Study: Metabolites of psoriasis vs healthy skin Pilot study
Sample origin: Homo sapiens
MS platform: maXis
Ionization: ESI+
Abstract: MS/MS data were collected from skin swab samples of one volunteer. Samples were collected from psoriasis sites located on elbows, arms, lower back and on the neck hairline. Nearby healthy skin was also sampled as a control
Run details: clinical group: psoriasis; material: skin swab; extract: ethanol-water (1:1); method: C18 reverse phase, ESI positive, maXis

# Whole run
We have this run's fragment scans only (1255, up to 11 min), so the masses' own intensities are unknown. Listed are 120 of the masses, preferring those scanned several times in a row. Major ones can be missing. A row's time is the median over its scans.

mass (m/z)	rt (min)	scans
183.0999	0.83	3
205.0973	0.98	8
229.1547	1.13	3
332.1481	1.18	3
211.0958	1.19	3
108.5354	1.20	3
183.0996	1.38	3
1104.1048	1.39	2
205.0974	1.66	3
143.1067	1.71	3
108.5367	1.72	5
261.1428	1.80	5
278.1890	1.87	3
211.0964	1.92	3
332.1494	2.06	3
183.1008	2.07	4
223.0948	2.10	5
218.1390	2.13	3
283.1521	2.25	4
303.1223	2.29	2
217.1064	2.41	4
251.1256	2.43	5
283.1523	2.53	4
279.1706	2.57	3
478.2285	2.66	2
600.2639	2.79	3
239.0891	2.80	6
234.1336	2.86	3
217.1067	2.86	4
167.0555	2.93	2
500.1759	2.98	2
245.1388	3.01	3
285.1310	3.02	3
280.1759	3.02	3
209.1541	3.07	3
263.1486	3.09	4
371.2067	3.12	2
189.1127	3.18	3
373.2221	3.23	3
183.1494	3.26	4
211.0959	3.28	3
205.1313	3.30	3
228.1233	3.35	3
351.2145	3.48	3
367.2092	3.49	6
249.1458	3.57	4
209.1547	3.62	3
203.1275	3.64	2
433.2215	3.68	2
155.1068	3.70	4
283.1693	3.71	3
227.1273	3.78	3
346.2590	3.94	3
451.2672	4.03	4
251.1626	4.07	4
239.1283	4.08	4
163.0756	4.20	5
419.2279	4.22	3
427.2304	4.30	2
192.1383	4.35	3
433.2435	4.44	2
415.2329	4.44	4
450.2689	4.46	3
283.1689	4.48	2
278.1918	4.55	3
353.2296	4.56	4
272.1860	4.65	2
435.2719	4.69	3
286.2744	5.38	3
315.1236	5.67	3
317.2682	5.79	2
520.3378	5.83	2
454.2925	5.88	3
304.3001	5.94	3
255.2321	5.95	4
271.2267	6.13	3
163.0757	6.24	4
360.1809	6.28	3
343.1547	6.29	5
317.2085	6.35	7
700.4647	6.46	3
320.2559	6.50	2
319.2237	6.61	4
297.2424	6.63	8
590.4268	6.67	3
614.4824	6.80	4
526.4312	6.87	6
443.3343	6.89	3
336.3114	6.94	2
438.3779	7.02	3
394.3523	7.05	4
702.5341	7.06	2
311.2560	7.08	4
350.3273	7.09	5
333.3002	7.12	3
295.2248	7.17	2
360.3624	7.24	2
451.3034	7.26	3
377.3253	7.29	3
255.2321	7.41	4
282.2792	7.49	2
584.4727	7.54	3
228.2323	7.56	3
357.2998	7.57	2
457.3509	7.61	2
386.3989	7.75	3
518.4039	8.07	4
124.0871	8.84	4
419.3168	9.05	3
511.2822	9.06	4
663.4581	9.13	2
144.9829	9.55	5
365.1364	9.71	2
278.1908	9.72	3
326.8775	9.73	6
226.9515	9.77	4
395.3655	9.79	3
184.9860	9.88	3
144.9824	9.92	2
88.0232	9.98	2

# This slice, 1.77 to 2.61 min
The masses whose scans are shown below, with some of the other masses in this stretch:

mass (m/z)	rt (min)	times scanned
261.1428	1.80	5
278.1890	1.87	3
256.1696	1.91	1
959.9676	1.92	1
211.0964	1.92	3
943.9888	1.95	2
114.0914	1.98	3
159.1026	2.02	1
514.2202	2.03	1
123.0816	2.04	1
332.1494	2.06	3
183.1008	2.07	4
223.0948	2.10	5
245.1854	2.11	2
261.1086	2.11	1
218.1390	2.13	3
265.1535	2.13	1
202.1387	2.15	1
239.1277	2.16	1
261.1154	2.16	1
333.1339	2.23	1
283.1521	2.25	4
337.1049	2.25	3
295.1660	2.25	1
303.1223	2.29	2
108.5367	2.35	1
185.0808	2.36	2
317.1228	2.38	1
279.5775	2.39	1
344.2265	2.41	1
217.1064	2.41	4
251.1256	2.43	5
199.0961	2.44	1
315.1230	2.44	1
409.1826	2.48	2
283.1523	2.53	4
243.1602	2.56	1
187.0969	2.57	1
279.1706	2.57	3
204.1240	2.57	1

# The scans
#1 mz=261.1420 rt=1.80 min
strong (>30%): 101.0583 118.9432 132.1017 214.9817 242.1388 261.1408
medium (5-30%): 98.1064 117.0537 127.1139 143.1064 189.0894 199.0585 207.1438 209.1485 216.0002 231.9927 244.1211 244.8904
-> By mass alone: 132.1017 C6H14NO2+. No formula scored well. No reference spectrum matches.

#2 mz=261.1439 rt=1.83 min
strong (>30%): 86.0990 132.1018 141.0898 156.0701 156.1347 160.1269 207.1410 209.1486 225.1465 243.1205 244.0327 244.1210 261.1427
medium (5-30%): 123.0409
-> Losses from the precursor: C5H7NO3 to 132.1018. By mass alone: 132.1018 C6H14NO2+. No formula scored well. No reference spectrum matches.

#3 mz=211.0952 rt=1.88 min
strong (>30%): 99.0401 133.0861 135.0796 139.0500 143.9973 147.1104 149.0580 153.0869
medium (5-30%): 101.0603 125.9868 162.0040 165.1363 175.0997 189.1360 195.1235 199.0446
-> By mass alone: 139.0500 C6H7N2O2+, 133.0861 C6H13O3+, 101.0603 C5H9O2+. Possible markers: 133.0861 (polyethylene glycol unit). No formula scored well. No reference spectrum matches.

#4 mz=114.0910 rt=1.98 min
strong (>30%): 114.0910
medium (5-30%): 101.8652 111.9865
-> Composition C6H12NO+; not identified further. A better scan would help confirm this.

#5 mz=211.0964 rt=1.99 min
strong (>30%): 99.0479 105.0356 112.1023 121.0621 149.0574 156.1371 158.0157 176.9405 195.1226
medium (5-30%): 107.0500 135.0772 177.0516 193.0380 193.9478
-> Best ion formula, uncertain: C11H15O4+. A better scan would help confirm this. Much of the strong signal is not assigned to this ion.

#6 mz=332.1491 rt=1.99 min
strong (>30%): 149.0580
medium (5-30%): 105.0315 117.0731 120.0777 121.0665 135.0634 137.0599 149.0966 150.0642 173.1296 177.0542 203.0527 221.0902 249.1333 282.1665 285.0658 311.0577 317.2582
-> Best ion formula, uncertain: C18H22NO5+. A better scan would help confirm this. Much of the strong signal is not assigned to this ion.

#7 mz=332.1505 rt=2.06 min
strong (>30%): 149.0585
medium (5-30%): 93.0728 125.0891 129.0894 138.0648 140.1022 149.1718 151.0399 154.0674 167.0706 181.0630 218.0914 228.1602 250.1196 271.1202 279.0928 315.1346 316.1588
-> Best ion formula, uncertain: C18H22NO5+. A better scan would help confirm this.

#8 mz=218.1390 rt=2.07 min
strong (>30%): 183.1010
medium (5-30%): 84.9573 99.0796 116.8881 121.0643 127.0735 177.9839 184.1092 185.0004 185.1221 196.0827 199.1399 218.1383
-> Best ion formula, uncertain: C10H20NO4+.

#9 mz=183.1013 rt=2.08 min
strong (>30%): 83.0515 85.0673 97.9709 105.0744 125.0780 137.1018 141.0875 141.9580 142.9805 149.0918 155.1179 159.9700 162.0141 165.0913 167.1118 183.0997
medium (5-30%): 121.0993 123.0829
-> Losses from the precursor: H2O to 165.0913. By mass alone: 165.0913 C10H13O2+. No formula scored well. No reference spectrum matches.

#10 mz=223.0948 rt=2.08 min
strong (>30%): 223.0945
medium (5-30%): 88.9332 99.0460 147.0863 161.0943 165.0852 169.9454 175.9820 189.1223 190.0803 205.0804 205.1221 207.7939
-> Best ion formula, uncertain: C10H16NaO4+. This ion alone may not settle the call.

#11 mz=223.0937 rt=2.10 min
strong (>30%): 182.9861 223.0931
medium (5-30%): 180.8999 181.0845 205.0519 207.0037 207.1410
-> Best ion formula, uncertain: C10H16NaO4+. This ion alone may not settle the call.

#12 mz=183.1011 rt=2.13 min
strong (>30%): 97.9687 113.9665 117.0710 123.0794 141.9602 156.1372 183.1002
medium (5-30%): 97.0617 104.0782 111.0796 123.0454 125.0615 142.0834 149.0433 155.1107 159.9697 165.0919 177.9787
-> Composition C10H15O3+; not identified further. A better scan would help confirm this. Much of the strong signal is not assigned to this ion.

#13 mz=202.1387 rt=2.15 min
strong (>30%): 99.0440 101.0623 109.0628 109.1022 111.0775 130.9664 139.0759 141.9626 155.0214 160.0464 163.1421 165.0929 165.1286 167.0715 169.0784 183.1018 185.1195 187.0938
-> No formula scored well. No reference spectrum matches.

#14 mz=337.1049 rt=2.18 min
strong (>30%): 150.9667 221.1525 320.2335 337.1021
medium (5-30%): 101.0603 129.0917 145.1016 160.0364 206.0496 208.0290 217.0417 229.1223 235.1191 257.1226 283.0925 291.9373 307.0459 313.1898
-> By mass alone: 145.1016 C11H13+, 101.0603 C5H9O2+. No formula scored well. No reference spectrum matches.

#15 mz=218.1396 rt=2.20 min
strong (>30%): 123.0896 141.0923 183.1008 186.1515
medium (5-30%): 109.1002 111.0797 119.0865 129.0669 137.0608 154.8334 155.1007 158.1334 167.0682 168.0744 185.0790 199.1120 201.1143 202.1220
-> Composition C10H20NO4+; not identified further. A better scan would help confirm this.

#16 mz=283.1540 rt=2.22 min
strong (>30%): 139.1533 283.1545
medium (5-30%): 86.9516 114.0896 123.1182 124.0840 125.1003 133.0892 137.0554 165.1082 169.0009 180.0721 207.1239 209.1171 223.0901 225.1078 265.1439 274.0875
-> Losses from the precursor: H2O to 265.1439. No formula scored well. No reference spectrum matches.

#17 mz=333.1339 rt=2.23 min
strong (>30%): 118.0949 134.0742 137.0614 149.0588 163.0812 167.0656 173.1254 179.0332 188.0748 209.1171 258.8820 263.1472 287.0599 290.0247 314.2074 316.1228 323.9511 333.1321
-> Best ion formula, uncertain: C18H21O6+. A better scan would help confirm this. Much of the strong signal is not assigned to this ion.

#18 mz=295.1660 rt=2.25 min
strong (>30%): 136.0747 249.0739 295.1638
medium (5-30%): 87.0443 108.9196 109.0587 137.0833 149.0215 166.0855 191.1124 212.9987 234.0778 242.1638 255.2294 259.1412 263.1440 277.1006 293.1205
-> By mass alone: 87.0443 C4H7O2+. No formula scored well. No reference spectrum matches.

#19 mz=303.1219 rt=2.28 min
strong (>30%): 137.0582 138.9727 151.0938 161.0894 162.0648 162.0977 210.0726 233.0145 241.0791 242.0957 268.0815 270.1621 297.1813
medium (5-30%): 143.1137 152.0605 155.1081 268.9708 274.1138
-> Best ion formula, uncertain: C17H19O5+. A better scan would help confirm this. Much of the strong signal is not assigned to this ion.

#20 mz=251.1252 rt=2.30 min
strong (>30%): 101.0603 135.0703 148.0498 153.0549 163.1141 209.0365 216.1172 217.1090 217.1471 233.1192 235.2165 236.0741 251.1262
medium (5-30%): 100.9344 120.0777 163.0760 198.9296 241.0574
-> Best ion formula, uncertain: C12H20NaO4+. A better scan would help confirm this. Much of the strong signal is not assigned to this ion.

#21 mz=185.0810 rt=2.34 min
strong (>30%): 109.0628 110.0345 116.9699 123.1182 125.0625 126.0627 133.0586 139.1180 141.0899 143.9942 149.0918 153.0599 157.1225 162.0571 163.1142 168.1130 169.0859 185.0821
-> Composition C9H13O4+; not identified further. A better scan would help confirm this. Much of the strong signal is not assigned to this ion.

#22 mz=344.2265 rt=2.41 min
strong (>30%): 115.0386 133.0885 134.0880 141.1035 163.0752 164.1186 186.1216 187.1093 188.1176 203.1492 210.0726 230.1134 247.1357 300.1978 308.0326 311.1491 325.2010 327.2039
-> By mass alone: 115.0386 C5H7O3+. No formula scored well. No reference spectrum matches.

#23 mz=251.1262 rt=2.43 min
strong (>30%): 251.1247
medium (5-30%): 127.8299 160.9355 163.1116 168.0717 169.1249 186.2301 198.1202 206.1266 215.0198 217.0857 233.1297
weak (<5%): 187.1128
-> Best ion formula, uncertain: C12H20NaO4+. A better scan would help confirm this.

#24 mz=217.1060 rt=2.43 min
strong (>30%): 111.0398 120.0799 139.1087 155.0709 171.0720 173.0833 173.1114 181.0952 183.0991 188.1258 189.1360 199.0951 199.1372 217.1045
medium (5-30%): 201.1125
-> Best ion formula, uncertain: C9H14N4NaO+. The call may need more than this one scan.

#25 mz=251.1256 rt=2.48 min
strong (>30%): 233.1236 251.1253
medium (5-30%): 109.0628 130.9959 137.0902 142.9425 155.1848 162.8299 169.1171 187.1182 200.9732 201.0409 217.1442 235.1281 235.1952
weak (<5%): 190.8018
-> Best ion formula, uncertain: C12H20NaO4+. This ion alone may not settle the call. Much of the strong signal is not assigned to this ion.

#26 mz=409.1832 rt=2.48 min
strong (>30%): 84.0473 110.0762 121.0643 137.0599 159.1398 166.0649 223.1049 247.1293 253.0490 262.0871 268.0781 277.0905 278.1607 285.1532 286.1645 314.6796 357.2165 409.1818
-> Best ion formula, uncertain: C19H30NaO8+. This ion alone may not settle the call. Much of the strong signal is not assigned to this ion.

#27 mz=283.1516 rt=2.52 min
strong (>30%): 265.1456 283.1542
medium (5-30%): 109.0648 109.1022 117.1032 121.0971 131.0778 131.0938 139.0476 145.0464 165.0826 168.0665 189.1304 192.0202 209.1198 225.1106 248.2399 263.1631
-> By mass alone: 121.0971 C4H13N2O2+. No formula scored well. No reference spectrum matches.

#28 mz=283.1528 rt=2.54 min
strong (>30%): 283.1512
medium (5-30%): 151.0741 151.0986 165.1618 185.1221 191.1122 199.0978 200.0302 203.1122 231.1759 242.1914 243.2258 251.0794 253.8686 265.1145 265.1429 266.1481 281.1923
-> Losses from the precursor: H2O to 265.1429. No formula scored well. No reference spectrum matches.

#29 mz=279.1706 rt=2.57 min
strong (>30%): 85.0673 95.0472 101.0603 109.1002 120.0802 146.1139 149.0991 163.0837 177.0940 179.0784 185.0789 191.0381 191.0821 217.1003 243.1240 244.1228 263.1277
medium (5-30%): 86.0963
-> By mass alone: 120.0802 C8H10N+, 101.0603 C5H9O2+, 86.0963 C5H12N+. Possible markers: 120.0802 (phenylalanine immonium), 86.0963 (leucine or isoleucine immonium). No formula scored well. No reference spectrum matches.

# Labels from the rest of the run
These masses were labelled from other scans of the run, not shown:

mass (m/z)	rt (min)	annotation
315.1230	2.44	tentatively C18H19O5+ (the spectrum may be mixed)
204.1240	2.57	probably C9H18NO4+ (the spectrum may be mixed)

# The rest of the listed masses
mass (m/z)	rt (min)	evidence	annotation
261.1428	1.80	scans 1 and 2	not assigned
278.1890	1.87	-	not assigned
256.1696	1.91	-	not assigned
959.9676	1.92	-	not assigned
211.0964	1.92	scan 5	tentatively C11H15O4+ (the spectrum may be mixed)
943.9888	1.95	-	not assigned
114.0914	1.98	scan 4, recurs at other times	probably C6H12NO+ (perhaps background, or a peak's tail)
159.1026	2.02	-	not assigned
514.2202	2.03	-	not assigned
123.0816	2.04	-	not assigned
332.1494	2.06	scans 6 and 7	tentatively C18H22NO5+ (the spectrum may be mixed)
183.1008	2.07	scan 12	probably C10H15O3+ (the spectrum may be mixed)
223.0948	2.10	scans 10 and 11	tentatively C10H16NaO4+
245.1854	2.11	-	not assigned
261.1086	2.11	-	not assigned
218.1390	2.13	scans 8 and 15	tentatively C10H20NO4+
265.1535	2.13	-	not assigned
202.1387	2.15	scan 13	not assigned
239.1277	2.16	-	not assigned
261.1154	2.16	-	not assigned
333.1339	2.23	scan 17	tentatively C18H21O6+ (the spectrum may be mixed)
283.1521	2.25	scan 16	not assigned
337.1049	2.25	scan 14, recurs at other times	not assigned (perhaps background, or a peak's tail)
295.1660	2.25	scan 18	not assigned
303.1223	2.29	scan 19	tentatively C17H19O5+ (the spectrum may be mixed)
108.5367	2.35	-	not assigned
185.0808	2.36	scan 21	probably C9H13O4+ (the spectrum may be mixed)
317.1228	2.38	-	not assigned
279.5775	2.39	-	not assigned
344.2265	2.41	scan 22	not assigned
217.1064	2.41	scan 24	tentatively C9H14N4NaO+
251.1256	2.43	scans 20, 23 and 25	tentatively C12H20NaO4+ (the spectrum may be mixed)
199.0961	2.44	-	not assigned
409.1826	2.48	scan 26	tentatively C19H30NaO8+ (the spectrum may be mixed)
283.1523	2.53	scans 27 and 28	not assigned
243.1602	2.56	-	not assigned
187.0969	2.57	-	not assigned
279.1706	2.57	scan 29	not assigned